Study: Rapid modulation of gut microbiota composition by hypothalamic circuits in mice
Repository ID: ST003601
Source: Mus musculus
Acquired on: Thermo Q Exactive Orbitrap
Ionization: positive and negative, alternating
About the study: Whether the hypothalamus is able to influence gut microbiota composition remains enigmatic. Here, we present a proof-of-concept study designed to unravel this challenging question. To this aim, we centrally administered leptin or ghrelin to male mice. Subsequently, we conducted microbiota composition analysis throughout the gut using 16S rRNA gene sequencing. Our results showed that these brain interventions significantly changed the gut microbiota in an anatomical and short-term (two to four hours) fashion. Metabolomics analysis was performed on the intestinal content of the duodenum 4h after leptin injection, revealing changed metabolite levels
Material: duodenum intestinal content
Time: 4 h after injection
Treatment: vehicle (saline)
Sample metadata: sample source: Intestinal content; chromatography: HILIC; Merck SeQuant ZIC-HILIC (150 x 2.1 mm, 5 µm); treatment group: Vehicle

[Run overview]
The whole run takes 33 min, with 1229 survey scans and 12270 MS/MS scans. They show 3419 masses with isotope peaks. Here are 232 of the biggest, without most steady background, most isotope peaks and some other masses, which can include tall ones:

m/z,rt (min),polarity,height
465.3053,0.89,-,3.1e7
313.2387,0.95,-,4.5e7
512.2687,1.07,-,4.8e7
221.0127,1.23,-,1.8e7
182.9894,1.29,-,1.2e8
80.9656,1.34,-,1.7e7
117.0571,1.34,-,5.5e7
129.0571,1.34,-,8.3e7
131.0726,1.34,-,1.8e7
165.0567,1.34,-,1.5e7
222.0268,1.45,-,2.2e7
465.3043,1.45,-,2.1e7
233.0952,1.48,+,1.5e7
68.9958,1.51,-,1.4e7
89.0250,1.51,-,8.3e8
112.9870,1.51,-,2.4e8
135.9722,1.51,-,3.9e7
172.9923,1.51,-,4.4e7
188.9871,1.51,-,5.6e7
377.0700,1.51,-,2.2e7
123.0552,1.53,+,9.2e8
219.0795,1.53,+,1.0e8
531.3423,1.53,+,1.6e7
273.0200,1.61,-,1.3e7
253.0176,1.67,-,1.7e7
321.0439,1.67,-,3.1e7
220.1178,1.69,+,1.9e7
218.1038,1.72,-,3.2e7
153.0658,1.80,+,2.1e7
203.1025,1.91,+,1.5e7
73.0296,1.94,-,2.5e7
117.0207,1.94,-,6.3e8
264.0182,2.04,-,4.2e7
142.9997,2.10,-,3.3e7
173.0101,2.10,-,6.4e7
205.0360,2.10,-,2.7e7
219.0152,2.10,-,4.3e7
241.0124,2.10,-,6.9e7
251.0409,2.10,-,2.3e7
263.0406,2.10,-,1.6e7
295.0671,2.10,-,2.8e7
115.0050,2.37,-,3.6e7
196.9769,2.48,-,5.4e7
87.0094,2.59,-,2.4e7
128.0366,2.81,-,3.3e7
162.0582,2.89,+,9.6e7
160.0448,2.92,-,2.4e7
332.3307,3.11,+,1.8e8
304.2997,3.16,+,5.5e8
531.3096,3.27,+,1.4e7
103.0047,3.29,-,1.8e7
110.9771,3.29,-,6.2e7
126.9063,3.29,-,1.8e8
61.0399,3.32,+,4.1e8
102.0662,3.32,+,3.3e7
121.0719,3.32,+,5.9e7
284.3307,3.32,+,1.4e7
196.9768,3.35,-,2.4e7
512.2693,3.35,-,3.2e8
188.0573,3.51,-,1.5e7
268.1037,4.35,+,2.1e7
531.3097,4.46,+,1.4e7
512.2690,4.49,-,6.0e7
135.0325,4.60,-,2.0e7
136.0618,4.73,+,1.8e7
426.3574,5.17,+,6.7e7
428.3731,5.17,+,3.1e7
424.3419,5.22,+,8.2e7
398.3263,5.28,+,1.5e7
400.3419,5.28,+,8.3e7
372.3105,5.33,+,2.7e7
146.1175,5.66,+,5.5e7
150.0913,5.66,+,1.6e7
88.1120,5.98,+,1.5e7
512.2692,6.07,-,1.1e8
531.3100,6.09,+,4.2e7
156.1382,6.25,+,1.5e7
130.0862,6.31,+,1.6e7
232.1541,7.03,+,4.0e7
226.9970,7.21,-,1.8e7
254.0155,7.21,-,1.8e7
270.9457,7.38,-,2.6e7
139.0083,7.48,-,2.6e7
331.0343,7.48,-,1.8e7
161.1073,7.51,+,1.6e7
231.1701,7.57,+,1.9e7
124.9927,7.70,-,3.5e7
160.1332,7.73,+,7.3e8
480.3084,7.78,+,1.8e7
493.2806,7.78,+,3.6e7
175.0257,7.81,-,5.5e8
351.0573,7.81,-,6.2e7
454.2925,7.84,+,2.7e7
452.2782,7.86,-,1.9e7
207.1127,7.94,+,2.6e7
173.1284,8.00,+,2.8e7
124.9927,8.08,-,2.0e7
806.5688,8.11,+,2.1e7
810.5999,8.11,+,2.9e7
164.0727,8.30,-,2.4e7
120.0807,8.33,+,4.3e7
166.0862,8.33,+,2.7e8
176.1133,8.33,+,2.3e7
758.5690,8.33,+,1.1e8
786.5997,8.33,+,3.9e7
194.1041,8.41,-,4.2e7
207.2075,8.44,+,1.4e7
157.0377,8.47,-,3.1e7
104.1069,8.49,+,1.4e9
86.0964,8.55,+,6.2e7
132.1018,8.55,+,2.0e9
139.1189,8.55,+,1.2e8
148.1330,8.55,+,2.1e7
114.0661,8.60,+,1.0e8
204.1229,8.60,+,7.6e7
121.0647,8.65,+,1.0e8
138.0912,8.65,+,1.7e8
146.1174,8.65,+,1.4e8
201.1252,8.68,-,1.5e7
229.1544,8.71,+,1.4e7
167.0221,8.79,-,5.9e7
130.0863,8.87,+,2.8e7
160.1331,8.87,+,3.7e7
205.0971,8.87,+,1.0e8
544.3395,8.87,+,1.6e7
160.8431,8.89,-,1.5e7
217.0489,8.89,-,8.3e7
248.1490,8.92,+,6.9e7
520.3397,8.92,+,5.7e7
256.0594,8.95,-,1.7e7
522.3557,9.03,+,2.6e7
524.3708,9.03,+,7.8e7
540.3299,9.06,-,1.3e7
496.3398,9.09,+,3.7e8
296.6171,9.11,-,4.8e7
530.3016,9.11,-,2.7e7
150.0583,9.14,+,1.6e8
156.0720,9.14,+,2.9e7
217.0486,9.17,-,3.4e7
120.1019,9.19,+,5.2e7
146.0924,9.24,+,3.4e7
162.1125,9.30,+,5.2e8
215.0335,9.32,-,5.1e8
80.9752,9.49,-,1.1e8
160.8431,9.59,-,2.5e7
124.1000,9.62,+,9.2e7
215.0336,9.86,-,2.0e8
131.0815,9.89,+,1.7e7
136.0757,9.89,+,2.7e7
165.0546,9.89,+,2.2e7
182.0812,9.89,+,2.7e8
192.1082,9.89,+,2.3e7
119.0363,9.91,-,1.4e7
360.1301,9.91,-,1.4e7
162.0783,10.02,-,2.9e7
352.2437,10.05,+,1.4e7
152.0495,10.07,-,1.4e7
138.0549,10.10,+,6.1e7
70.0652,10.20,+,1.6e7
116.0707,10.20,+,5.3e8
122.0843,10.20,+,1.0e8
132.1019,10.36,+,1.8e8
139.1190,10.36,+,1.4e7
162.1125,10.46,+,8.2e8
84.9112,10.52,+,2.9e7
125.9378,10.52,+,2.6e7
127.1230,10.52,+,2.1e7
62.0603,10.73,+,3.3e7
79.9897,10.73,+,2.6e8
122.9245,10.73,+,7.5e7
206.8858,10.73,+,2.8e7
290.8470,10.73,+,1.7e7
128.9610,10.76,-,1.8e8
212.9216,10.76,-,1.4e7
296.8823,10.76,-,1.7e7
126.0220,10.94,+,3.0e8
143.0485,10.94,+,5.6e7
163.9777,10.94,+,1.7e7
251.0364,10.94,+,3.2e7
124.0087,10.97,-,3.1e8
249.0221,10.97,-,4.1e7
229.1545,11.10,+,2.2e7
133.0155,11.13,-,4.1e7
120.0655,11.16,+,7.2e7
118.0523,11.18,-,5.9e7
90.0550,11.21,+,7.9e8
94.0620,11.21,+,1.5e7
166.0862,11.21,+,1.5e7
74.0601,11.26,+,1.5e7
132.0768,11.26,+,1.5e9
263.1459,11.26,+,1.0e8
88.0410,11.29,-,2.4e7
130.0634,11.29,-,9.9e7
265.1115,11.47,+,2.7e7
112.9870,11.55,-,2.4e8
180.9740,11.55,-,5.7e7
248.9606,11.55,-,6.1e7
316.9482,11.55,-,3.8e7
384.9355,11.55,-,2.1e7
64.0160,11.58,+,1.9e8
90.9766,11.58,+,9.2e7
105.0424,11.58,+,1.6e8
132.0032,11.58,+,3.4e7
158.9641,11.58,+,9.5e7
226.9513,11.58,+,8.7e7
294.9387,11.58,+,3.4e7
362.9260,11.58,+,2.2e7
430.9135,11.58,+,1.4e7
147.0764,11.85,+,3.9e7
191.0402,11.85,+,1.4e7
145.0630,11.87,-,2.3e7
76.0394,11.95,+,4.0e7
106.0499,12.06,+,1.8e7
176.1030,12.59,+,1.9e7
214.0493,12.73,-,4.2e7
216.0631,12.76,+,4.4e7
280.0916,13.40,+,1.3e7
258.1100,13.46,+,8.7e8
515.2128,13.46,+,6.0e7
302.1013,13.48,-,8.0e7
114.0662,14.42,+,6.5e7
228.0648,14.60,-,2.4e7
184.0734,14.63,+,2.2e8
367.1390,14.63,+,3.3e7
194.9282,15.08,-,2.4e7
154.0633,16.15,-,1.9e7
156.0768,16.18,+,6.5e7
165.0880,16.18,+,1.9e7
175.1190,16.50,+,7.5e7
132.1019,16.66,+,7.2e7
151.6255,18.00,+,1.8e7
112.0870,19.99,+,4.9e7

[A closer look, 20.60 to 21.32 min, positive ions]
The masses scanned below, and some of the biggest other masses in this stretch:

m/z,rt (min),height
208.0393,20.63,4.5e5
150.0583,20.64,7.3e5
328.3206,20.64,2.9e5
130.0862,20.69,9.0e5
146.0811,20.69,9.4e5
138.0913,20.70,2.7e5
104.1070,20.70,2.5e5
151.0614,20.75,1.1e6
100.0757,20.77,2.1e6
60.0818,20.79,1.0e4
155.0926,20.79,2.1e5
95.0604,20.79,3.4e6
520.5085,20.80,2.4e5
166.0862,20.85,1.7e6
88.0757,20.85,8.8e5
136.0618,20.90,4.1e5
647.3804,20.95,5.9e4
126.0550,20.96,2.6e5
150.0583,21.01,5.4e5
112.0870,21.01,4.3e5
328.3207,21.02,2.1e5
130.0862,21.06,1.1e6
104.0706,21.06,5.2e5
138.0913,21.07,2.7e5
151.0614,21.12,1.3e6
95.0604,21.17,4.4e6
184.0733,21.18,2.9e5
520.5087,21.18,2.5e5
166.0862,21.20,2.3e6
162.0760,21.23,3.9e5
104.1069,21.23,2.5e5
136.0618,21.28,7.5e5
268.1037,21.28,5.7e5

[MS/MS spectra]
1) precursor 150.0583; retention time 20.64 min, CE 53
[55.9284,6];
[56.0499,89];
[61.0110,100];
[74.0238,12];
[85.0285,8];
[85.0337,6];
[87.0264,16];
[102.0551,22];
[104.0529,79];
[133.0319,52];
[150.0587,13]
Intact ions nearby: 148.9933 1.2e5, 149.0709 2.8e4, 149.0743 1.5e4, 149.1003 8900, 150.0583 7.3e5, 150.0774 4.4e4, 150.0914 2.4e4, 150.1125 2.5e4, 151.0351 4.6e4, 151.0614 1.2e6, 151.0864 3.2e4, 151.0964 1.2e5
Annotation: Putatively Methionine (C5H11NO2S, [M+H]+): CSCCC(N)C(=O)O.
Peak formulas, by exact mass:
  56.0499 C3H6N+ loss of C2H6O2S
  61.0110 C2H5S+ loss of C3H7NO2
  74.0238 C2H4NO2+ loss of C3H8S
  85.0285 C4H5O2+
  87.0264 C4H7S+ loss of CH5NO2
  102.0551 C4H8NO2+ loss of CH4S
  104.0529 C4H10NS+ loss of CH2O2
  133.0319 C5H9O2S+ loss of NH3
  150.0587 precursor

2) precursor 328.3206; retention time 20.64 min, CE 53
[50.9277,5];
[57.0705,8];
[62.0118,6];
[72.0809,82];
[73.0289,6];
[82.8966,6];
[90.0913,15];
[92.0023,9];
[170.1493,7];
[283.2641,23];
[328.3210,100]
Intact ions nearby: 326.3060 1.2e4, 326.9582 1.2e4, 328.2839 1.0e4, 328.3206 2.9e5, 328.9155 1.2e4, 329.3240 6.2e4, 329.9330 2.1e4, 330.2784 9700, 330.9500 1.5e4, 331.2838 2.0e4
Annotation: Ion C20H42NO2+, likely [M+H]+ of C20H41NO2; structure open. Estimated probability 0.96.
Structure candidates for C20H41NO2 [M+H]+, most likely first:
  16% 2-(dimethylamino)ethyl hexadecanoate, CCCCCCCCCCCCCCCC(=O)OCCN(C)C
  9% 1-(dimethylamino)ethyl hexadecanoate, CCCCCCCCCCCCCCCC(=O)OC(C)N(C)C
  75% something else
Peak formulas, by exact mass:
  57.0705 C4H9+
  72.0809 C4H10N+
  73.0289 C3H5O2+
  90.0913 C4H12NO+
  283.2641 C18H35O2+ loss of C2H7N
  328.3210 precursor

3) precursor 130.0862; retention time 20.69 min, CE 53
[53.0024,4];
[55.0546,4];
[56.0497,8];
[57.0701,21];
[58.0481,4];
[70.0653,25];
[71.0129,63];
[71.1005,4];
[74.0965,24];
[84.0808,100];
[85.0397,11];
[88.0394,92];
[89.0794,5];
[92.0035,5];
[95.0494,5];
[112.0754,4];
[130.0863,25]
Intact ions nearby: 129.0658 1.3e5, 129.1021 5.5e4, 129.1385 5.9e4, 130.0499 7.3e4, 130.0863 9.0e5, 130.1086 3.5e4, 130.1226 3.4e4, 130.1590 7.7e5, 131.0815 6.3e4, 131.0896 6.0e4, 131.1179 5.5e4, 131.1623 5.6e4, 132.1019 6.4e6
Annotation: Ion C6H12NO2+, likely [M+H]+ of C6H11NO2; structure open. Estimated probability 0.98.
Structure candidates for C6H11NO2 [M+H]+, most likely first:
  33% Pipecolic acid, O=C(O)C1CCCCN1
  4% 2-iminohexanoic acid, CCCCC(=N)C(=O)O
  63% something else
Peak formulas, by exact mass:
  56.0497 C3H6N+ loss of C3H6O2
  57.0701 C4H9+ loss of C2H3NO2
  70.0653 C4H8N+ loss of C2H4O2
  71.0129 C3H3O2+ loss of C3H9N
  74.0965 C4H12N+ loss of C2O2
  84.0808 C5H10N+ loss of CH2O2
  88.0394 C3H6NO2+ loss of C3H6
  95.0494 C6H7O+ loss of H2O + NH3
  130.0863 precursor

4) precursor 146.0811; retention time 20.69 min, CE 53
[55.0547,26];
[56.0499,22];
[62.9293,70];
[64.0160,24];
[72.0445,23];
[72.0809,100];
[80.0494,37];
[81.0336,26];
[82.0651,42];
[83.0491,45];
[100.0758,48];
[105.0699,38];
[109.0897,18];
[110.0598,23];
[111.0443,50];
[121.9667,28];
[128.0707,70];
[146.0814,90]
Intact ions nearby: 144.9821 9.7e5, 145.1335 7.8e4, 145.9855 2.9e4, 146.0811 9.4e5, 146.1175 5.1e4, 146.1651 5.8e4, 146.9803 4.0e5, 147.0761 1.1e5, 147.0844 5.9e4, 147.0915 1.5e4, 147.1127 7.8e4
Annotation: Ion formula C6H12NO3+; adduct and structure open. Estimated probability 1.00.
Peak formulas, by exact mass:
  55.0547 C4H7+ loss of C2H5NO3
  56.0499 C3H6N+ loss of C3H6O3
  72.0445 C3H6NO+ loss of C3H6O2
  72.0809 C4H10N+ loss of C2H2O3
  80.0494 C5H6N+
  81.0336 C5H5O+
  82.0651 C5H8N+ loss of CH2O2 + H2O
  83.0491 C5H7O+ loss of CH5NO2
  100.0758 C5H10NO+ loss of CH2O2
  110.0598 C6H8NO+ loss of 2 H2O
  111.0443 C6H7O2+ loss of H2O + NH3
  128.0707 C6H10NO2+ loss of H2O
  146.0814 precursor

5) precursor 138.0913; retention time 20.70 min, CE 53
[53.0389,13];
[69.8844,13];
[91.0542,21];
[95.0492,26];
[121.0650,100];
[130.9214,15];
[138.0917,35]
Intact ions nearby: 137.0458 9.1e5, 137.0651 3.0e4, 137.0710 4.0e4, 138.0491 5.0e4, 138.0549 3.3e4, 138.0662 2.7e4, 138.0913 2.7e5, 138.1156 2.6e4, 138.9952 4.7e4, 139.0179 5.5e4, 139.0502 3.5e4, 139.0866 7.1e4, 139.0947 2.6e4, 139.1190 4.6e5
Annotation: Ion formula C8H12NO+; adduct and structure open. Estimated probability 1.00. Class: Benzene and substituted derivatives.
Peak formulas, by exact mass:
  53.0389 C4H5+ loss of C4H7NO
  91.0542 C7H7+ loss of CH5NO
  95.0492 C6H7O+ loss of C2H5N
  121.0650 C8H9O+ loss of NH3
  138.0917 precursor

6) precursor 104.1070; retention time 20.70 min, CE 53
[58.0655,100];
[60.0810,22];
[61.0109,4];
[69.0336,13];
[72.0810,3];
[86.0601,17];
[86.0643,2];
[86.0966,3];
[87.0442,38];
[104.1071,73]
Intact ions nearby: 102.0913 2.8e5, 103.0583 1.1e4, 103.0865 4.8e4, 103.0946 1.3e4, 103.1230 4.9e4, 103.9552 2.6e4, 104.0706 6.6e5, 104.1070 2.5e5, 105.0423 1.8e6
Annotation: Choline, C[N+](C)(C)CCO; C5H14NO, [M]+. No standard was run. Estimated probability 0.94.
Structure candidates for C5H14NO [M]+, most likely first:
  94% Choline, C[N+](C)(C)CCO
  6% something else
Peak formulas, by exact mass:
  58.0655 C3H8N+ dimethyliminium
  60.0810 C3H10N+ protonated trimethylamine
  104.1071 precursor

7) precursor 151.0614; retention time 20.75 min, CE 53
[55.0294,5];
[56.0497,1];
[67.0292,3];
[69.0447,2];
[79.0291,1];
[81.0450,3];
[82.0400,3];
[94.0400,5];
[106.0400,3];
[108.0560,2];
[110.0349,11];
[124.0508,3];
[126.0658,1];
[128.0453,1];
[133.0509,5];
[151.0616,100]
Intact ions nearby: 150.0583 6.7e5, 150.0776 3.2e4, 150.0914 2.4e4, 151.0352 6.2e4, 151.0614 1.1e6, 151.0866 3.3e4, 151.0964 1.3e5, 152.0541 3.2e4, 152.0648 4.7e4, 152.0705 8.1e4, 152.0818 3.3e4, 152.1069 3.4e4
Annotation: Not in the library, but it fragments like Hypoxanthine (O=c1[nH]cnc2[nH]cnc12) offset by +14.0157 = +CH2. That gives C6H6N4O ([M+H]+). Treat the relationship as a lead only.
Peak formulas, by exact mass:
  55.0294 C2H3N2+ loss of C4H4N2O
  67.0292 C3H3N2+ loss of C3H4N2O
  69.0447 C3H5N2+ loss of C3H2N2O
  79.0291 C4H3N2+ loss of C2H4N2O
  81.0450 C4H5N2+ loss of C2H2N2O
  82.0400 C3H4N3+ loss of C3H3NO
  94.0400 C4H4N3+ loss of C2H3NO
  106.0400 C5H4N3+ loss of CH3NO
  108.0560 C5H6N3+ loss of HNCO
  110.0349 C4H4N3O+ loss of C2H3N
  124.0508 C5H6N3O+ loss of HCN
  133.0509 C6H5N4+ loss of H2O
  151.0616 precursor

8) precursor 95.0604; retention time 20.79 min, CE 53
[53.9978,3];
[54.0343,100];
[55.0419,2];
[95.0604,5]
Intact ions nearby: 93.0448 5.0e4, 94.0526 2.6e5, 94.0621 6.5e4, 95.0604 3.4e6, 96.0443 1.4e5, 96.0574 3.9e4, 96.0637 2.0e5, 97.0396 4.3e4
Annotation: Ion formula C5H7N2+; adduct and structure open. Estimated probability 1.00.
Peak formulas, by exact mass:
  54.0343 C3H4N+ loss of C2H3N
  95.0604 precursor

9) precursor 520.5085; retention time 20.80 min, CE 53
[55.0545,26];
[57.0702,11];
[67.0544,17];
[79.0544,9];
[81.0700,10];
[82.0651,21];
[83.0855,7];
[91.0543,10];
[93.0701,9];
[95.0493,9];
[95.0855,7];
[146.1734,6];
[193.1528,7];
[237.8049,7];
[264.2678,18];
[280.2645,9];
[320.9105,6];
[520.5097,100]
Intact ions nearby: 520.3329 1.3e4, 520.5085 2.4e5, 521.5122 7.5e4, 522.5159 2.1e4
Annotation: Level 3: Cer 18:1;O2/16:0 | C34H67NO3 | [M+H-H2O]+.
Peak formulas, by exact mass:
  55.0545 C4H7+
  57.0702 C4H9+
  67.0544 C5H7+
  79.0544 C6H7+
  81.0700 C6H9+
  82.0651 C5H8N+
  83.0855 C6H11+
  91.0543 C7H7+
  93.0701 C7H9+
  95.0493 C6H7O+
  95.0855 C7H11+
  280.2645 C18H34NO+
  520.5097 precursor

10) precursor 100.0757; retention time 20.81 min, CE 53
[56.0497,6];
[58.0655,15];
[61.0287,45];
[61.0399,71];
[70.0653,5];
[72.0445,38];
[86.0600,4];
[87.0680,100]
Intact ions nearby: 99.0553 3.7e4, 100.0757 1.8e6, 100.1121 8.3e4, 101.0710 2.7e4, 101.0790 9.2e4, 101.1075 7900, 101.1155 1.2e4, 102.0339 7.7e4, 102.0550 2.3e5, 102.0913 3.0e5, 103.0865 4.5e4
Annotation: Ion formula C5H10NO+; adduct and structure open. Estimated probability 0.90.
Peak formulas, by exact mass:
  56.0497 C3H6N+ loss of C2H4O
  58.0655 C3H8N+ loss of C2H2O
  70.0653 C4H8N+ loss of CH2O
  72.0445 C3H6NO+ loss of C2H4

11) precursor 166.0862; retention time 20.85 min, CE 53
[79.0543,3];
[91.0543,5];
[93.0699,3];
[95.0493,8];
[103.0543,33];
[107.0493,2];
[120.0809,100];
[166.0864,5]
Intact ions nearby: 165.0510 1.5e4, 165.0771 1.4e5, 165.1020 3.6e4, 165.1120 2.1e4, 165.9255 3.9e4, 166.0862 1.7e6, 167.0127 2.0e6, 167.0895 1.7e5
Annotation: C9H11NO2, seen as [M+H]+. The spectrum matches Phenylalanine, NC(Cc1ccccc1)C(=O)O (MSI level 2).
Peak formulas, by exact mass:
  79.0543 C6H7+ loss of C3H5NO2
  91.0543 C7H7+ benzyl/tropylium
  93.0699 C7H9+ loss of C2H3NO2
  95.0493 C6H7O+ loss of C3H5NO
  103.0543 C8H7+ loss of CH5NO2
  107.0493 C7H7O+ loss of C2H5NO
  120.0809 C8H10N+ phenylalanine immonium
  166.0864 precursor

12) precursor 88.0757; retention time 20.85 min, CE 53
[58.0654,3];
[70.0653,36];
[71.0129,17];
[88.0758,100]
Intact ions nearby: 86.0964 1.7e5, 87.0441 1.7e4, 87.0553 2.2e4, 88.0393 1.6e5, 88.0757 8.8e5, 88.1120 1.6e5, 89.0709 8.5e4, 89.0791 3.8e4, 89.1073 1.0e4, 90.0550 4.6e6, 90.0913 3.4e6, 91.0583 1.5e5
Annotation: Ion C4H10NO+, likely [M+H]+ of C4H9NO; structure open. Estimated probability 0.93.
Structure candidates for C4H9NO [M+H]+, most likely first:
  15% 2-(1-Aziridinyl)ethanol, OCCN1CC1
  6% pyrrolidin-3-ol, OC1CCNC1
  6% Morpholine, C1COCCN1
  4% 3-aminobutan-2-one, CC(=O)C(C)N
  69% something else
Peak formulas, by exact mass:
  58.0654 C3H8N+ loss of CH2O
  70.0653 C4H8N+ loss of H2O
  88.0758 precursor

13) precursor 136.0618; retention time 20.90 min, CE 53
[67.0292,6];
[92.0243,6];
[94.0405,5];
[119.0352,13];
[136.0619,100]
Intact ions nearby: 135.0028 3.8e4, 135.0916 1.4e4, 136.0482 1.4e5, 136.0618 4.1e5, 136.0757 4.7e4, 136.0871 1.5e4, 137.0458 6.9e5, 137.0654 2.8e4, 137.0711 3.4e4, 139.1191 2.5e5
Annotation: Ion formula C5H6N5+; adduct and structure open. Estimated probability 1.00.
Peak formulas, by exact mass:
  67.0292 C3H3N2+ loss of C2H3N3
  92.0243 C4H2N3+ loss of CH4N2
  94.0405 C4H4N3+ loss of CH2N2
  119.0352 C5H3N4+ loss of NH3
  136.0619 precursor

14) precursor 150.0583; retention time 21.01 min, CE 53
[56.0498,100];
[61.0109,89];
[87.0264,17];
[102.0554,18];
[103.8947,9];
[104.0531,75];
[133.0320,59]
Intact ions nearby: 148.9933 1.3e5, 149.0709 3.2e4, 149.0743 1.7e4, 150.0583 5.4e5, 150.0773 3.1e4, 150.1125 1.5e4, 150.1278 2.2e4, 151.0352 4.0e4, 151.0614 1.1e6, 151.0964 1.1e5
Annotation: Neutral formula C5H11NO2S ([M+H]+); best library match Methionine, SMILES CSCCC(N)C(=O)O.
Peak formulas, by exact mass:
  56.0498 C3H6N+ loss of C2H6O2S
  61.0109 C2H5S+ loss of C3H7NO2
  87.0264 C4H7S+ loss of CH5NO2
  102.0554 C4H8NO2+ loss of CH4S
  104.0531 C4H10NS+ loss of CH2O2
  133.0320 C5H9O2S+ loss of NH3

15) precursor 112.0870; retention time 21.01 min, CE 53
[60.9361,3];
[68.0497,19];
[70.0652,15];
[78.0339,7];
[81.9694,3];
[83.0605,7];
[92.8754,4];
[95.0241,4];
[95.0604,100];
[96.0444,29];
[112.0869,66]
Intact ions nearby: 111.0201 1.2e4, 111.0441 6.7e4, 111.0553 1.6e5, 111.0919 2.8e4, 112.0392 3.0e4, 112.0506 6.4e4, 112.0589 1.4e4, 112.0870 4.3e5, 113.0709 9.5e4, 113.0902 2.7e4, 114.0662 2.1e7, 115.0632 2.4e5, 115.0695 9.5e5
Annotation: Ion formula C5H10N3+; adduct and structure open. Possibly formed in the source. Estimated probability 1.00.
Peak formulas, by exact mass:
  68.0497 C4H6N+ loss of CH4N2
  70.0652 C4H8N+ loss of CH2N2
  83.0605 C4H7N2+ loss of CH3N
  95.0604 C5H7N2+ loss of NH3
  112.0869 precursor

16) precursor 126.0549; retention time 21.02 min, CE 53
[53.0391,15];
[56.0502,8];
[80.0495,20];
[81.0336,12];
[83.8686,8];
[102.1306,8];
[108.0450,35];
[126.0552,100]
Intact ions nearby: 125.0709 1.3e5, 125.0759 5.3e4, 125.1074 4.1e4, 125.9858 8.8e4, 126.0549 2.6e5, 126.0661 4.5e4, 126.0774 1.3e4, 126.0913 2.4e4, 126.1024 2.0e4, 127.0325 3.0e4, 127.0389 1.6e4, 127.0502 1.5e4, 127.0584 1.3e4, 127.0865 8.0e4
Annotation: Ion C6H8NO2+, likely [M+H]+ of C6H7NO2; structure open. Estimated probability 0.95.
Structure candidates for C6H7NO2 [M+H]+, most likely first:
  6% 4-Aminocatechol, Nc1ccc(O)c(O)c1
  4% 3-aminobenzene-1,2-diol, Nc1cccc(O)c1O
  90% something else
Peak formulas, by exact mass:
  53.0391 C4H5+ loss of C2H3NO2
  56.0502 C3H6N+ loss of C3H2O2
  80.0495 C5H6N+ loss of CH2O2
  81.0336 C5H5O+ loss of CH3NO
  108.0450 C6H6NO+ loss of H2O
  126.0552 precursor

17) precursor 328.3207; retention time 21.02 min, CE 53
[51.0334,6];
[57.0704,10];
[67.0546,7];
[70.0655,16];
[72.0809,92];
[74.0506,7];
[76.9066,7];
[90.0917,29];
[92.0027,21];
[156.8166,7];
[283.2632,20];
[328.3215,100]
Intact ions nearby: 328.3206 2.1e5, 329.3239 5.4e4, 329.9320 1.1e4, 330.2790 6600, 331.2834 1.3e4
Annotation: Ion C20H42NO2+, likely [M+H]+ of C20H41NO2; structure open. Estimated probability 0.96.
Structure candidates for C20H41NO2 [M+H]+, most likely first:
  16% 2-(dimethylamino)ethyl hexadecanoate, CCCCCCCCCCCCCCCC(=O)OCCN(C)C
  9% 1-(dimethylamino)ethyl hexadecanoate, CCCCCCCCCCCCCCCC(=O)OC(C)N(C)C
  75% something else
Peak formulas, by exact mass:
  57.0704 C4H9+
  67.0546 C5H7+
  70.0655 C4H8N+
  72.0809 C4H10N+
  90.0917 C4H12NO+
  283.2632 C18H35O2+ loss of C2H7N
  328.3215 precursor

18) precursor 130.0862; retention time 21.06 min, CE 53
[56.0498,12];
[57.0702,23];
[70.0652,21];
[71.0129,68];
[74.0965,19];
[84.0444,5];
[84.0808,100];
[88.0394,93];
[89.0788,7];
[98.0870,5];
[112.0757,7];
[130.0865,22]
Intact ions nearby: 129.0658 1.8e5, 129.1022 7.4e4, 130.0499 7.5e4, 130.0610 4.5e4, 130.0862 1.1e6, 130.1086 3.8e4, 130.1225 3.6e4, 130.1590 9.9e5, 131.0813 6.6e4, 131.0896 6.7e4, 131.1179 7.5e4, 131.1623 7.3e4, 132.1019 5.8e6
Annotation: Ion C6H12NO2+, likely [M+H]+ of C6H11NO2; structure open. Estimated probability 0.99.
Structure candidates for C6H11NO2 [M+H]+, most likely first:
  34% Pipecolic acid, O=C(O)C1CCCCN1
  4% 2-iminohexanoic acid, CCCCC(=N)C(=O)O
  62% something else
Peak formulas, by exact mass:
  56.0498 C3H6N+ loss of C3H6O2
  57.0702 C4H9+ loss of C2H3NO2
  70.0652 C4H8N+ loss of C2H4O2
  71.0129 C3H3O2+ loss of C3H9N
  74.0965 C4H12N+ loss of C2O2
  84.0444 C4H6NO+ loss of C2H6O
  84.0808 C5H10N+ loss of CH2O2
  88.0394 C3H6NO2+ loss of C3H6
  112.0757 C6H10NO+ loss of H2O
  130.0865 precursor

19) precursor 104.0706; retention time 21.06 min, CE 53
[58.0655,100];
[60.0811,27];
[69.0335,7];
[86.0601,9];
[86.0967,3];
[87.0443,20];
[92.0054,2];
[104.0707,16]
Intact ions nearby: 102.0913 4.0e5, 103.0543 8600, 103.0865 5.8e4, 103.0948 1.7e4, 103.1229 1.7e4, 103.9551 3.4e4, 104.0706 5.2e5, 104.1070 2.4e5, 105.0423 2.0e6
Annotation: Ion C4H10NO2+, likely [M+H]+ of C4H9NO2; structure open. Estimated probability 0.87.
Peak formulas, by exact mass:
  58.0655 C3H8N+ loss of CH2O2
  60.0811 C3H10N+ loss of CO2
  69.0335 C4H5O+ loss of H2O + NH3
  86.0601 C4H8NO+ loss of H2O
  87.0443 C4H7O2+ loss of NH3
  104.0707 precursor

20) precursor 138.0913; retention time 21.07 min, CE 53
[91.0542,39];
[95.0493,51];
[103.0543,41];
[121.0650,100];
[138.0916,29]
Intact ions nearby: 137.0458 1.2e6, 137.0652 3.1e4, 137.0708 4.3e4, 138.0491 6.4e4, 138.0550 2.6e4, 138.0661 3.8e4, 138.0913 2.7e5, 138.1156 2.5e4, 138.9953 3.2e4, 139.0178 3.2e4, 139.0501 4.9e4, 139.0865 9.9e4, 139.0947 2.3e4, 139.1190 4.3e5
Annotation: Ion formula C8H12NO+; adduct and structure open. Estimated probability 1.00.
Peak formulas, by exact mass:
  91.0542 C7H7+ loss of CH5NO
  95.0493 C6H7O+ loss of C2H5N
  103.0543 C8H7+ loss of H2O + NH3
  121.0650 C8H9O+ loss of NH3
  138.0916 precursor

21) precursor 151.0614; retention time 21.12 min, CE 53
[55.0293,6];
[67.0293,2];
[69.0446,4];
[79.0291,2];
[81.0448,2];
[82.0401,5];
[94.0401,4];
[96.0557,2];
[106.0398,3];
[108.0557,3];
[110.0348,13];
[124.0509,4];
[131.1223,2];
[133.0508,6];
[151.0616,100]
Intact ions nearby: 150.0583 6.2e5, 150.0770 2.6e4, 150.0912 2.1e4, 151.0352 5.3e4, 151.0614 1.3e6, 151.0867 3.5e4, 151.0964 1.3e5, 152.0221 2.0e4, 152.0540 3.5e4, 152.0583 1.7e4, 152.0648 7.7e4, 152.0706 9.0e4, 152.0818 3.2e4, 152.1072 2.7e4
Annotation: Ion formula C6H7N4O+; adduct and structure open. Estimated probability 1.00.
Peak formulas, by exact mass:
  55.0293 C2H3N2+ loss of C4H4N2O
  67.0293 C3H3N2+ loss of C3H4N2O
  69.0446 C3H5N2+ loss of C3H2N2O
  79.0291 C4H3N2+ loss of C2H4N2O
  81.0448 C4H5N2+ loss of C2H2N2O
  82.0401 C3H4N3+ loss of C3H3NO
  94.0401 C4H4N3+ loss of C2H3NO
  96.0557 C4H6N3+ loss of C2HNO
  106.0398 C5H4N3+ loss of CH3NO
  108.0557 C5H6N3+ loss of HNCO
  110.0348 C4H4N3O+ loss of C2H3N
  124.0509 C5H6N3O+ loss of HCN
  133.0508 C6H5N4+ loss of H2O
  151.0616 precursor

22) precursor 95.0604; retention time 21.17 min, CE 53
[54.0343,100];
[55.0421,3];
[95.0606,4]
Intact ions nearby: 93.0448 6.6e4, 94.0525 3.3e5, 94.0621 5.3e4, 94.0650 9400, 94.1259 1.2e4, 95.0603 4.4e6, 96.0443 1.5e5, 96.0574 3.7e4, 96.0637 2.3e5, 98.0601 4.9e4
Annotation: Ion formula C5H7N2+; adduct and structure open. Estimated probability 1.00.
Peak formulas, by exact mass:
  54.0343 C3H4N+ loss of C2H3N
  95.0606 precursor

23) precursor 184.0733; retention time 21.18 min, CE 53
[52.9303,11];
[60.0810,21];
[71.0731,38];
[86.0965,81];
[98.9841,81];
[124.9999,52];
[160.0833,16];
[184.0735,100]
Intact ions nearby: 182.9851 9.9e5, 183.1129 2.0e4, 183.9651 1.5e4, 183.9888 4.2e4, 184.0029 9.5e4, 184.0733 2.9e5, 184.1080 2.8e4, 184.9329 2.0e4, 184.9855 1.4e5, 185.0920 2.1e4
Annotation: Phosphocholine, C[N+](C)(C)CCOP(=O)([O-])O; C5H15NO4P, [M]+. No standard was run. Estimated probability 0.94.
Structure candidates for C5H14NO4P [M]+, most likely first:
  94% Phosphocholine, C[N+](C)(C)CCOP(=O)([O-])O
  6% something else
Peak formulas, by exact mass:
  60.0810 C3H10N+ protonated trimethylamine
  86.0965 C5H12N+ loss of H3PO4
  98.9841 H4O4P+ loss of C5H11N
  124.9999 C2H6O4P+ loss of C3H9N
  184.0735 precursor

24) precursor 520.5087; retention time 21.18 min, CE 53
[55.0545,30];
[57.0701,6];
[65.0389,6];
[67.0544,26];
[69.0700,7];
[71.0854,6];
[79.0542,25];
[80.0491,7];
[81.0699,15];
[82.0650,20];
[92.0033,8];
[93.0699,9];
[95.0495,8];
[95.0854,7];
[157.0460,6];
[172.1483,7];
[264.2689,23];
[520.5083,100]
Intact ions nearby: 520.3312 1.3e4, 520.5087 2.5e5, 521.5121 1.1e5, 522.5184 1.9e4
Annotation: [M+H-H2O]+ of Cer 18:1;O2/16:0, C34H67NO3 (rule-based lipid annotation).
Peak formulas, by exact mass:
  55.0545 C4H7+
  57.0701 C4H9+
  65.0389 C5H5+
  67.0544 C5H7+
  69.0700 C5H9+
  71.0854 C5H11+
  79.0542 C6H7+
  80.0491 C5H6N+
  81.0699 C6H9+
  82.0650 C5H8N+
  93.0699 C7H9+
  95.0495 C6H7O+
  95.0854 C7H11+
  264.2689 C18H34N+
  520.5083 precursor

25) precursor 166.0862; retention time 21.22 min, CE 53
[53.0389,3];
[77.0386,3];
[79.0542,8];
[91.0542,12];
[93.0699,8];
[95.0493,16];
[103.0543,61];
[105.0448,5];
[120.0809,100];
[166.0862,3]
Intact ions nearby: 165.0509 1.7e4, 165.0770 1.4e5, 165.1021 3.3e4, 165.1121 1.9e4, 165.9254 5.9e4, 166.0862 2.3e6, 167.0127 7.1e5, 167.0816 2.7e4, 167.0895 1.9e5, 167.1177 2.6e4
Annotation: Neutral formula C9H11NO2 ([M+H]+); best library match Phenylalanine, SMILES NC(Cc1ccccc1)C(=O)O.
Peak formulas, by exact mass:
  53.0389 C4H5+ loss of C5H7NO2
  79.0542 C6H7+ loss of C3H5NO2
  91.0542 C7H7+ benzyl/tropylium
  93.0699 C7H9+ loss of C2H3NO2
  95.0493 C6H7O+ loss of C3H5NO
  103.0543 C8H7+ loss of CH5NO2
  120.0809 C8H10N+ phenylalanine immonium
  166.0862 precursor

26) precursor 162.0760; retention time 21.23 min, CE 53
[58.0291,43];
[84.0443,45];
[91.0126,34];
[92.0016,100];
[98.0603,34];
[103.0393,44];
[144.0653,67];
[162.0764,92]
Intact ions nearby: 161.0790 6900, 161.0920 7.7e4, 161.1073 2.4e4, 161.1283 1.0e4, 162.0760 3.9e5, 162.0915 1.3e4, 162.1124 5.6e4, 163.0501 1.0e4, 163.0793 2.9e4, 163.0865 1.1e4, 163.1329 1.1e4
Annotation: Ion C6H12NO4+, likely [M+H]+ of C6H11NO4; structure open. Estimated probability 0.95.
Peak formulas, by exact mass:
  58.0291 C2H4NO+ loss of C4H8O3
  84.0443 C4H6NO+ loss of C2H6O3
  98.0603 C5H8NO+ loss of CH2O2 + H2O
  103.0393 C4H7O3+ loss of C2H5NO
  144.0653 C6H10NO3+ loss of H2O
  162.0764 precursor

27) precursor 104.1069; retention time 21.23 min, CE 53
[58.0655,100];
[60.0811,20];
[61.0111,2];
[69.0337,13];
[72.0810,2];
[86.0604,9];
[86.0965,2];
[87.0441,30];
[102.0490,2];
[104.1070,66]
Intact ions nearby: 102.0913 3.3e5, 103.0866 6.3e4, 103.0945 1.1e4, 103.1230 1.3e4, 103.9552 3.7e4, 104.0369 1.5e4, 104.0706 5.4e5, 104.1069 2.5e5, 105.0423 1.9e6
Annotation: Choline, C[N+](C)(C)CCO; C5H14NO, [M]+. No standard was run. Estimated probability 0.94. Class: Organonitrogen compounds.
Structure candidates for C5H14NO [M]+, most likely first:
  94% Choline, C[N+](C)(C)CCO
  6% something else
Peak formulas, by exact mass:
  58.0655 C3H8N+ dimethyliminium
  60.0811 C3H10N+ protonated trimethylamine
  104.1070 precursor

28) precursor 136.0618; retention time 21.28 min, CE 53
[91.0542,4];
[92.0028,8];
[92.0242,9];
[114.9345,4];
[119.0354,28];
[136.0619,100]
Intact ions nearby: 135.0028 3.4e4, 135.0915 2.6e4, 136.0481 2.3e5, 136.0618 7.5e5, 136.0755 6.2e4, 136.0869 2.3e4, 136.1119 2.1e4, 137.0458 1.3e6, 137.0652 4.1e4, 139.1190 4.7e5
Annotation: Ion formula C5H6N5+; adduct and structure open. Estimated probability 1.00. Class: Imidazopyrimidines.
Peak formulas, by exact mass:
  92.0242 C4H2N3+ loss of CH4N2
  119.0354 C5H3N4+ loss of NH3
  136.0619 precursor

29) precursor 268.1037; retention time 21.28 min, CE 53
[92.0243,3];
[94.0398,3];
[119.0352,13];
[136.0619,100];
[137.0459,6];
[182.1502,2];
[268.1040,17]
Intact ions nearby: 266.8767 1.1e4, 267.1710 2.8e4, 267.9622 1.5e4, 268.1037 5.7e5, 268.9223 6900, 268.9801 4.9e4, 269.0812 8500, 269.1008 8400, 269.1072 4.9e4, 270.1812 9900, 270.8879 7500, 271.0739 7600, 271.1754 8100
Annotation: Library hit: Adenosine; C10H13N5O4; [M+H]+; Nc1ncnc2c1ncn2C1OC(CO)C(O)C1O. No standard was run, so an isomer is possible.
Peak formulas, by exact mass:
  92.0243 C4H2N3+ loss of C6H12N2O4
  94.0398 C4H4N3+ loss of C6H10N2O4
  119.0352 C5H3N4+ loss of C5H11NO4
  136.0619 C5H6N5+ protonated adenine
  137.0459 C5H5N4O+ loss of C5H9NO3
  268.1040 precursor

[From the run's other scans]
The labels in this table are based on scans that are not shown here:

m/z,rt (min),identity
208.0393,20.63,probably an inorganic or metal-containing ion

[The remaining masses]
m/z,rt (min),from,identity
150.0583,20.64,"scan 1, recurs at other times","putatively Methionine, C5H11NO2S [M+H]+ (perhaps background, or a peak's tail)"
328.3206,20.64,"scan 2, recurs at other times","probably C20H41NO2 [M+H]+ (perhaps background, or a peak's tail)"
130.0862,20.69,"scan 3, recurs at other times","probably C6H11NO2 [M+H]+ (perhaps background, or a peak's tail)"
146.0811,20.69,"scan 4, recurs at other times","C6H12NO3+ (perhaps background, or a peak's tail)"
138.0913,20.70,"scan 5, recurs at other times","C8H12NO+ (perhaps background, or a peak's tail)"
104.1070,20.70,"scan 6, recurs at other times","Choline, C5H14NO [M]+ (perhaps background, or a peak's tail)"
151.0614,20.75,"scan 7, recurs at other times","probably C6H6N4O [M+H]+ (perhaps background, or a peak's tail)"
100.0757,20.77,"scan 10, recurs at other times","C5H10NO+ (perhaps background, or a peak's tail)"
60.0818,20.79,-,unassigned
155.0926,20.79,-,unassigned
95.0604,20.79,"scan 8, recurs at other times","C5H7N2+ (perhaps background, or a peak's tail)"
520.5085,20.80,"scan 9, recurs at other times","Cer 18:1;O2/16:0, C34H67NO3 [M+H-H2O]+ (perhaps background, or a peak's tail)"
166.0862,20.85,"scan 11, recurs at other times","putatively Phenylalanine, C9H11NO2 [M+H]+ (perhaps background, or a peak's tail)"
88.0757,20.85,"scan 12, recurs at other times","probably C4H9NO [M+H]+ (perhaps background, or a peak's tail)"
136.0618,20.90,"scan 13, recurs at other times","C5H6N5+ (perhaps background, or a peak's tail)"
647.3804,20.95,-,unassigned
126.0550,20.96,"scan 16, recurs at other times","probably C6H7NO2 [M+H]+ (perhaps background, or a peak's tail)"
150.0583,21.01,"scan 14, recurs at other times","putatively Methionine, C5H11NO2S [M+H]+ (perhaps background, or a peak's tail)"
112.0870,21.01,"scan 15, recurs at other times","C5H10N3+ (perhaps background, or a peak's tail)"
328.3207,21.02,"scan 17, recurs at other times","probably C20H41NO2 [M+H]+ (perhaps background, or a peak's tail)"
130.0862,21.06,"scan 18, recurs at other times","probably C6H11NO2 [M+H]+ (perhaps background, or a peak's tail)"
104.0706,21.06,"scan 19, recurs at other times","probably C4H9NO2 [M+H]+ (perhaps background, or a peak's tail)"
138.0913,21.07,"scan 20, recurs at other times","C8H12NO+ (perhaps background, or a peak's tail)"
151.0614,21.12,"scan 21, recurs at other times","C6H7N4O+ (perhaps background, or a peak's tail)"
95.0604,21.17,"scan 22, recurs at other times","C5H7N2+ (perhaps background, or a peak's tail)"
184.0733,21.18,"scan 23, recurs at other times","Phosphocholine, C5H15NO4P [M]+ (perhaps background, or a peak's tail)"
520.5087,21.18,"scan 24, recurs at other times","Cer 18:1;O2/16:0, C34H67NO3 [M+H-H2O]+ (perhaps background, or a peak's tail)"
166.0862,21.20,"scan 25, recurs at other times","putatively Phenylalanine, C9H11NO2 [M+H]+ (perhaps background, or a peak's tail)"
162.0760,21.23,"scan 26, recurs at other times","probably C6H11NO4 [M+H]+ (perhaps background, or a peak's tail)"
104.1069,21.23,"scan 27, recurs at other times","Choline, C5H14NO [M]+ (perhaps background, or a peak's tail)"
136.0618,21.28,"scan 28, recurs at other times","C5H6N5+ (perhaps background, or a peak's tail)"
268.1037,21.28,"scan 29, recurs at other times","putatively Adenosine, C10H13N5O4 [M+H]+ (perhaps background, or a peak's tail)"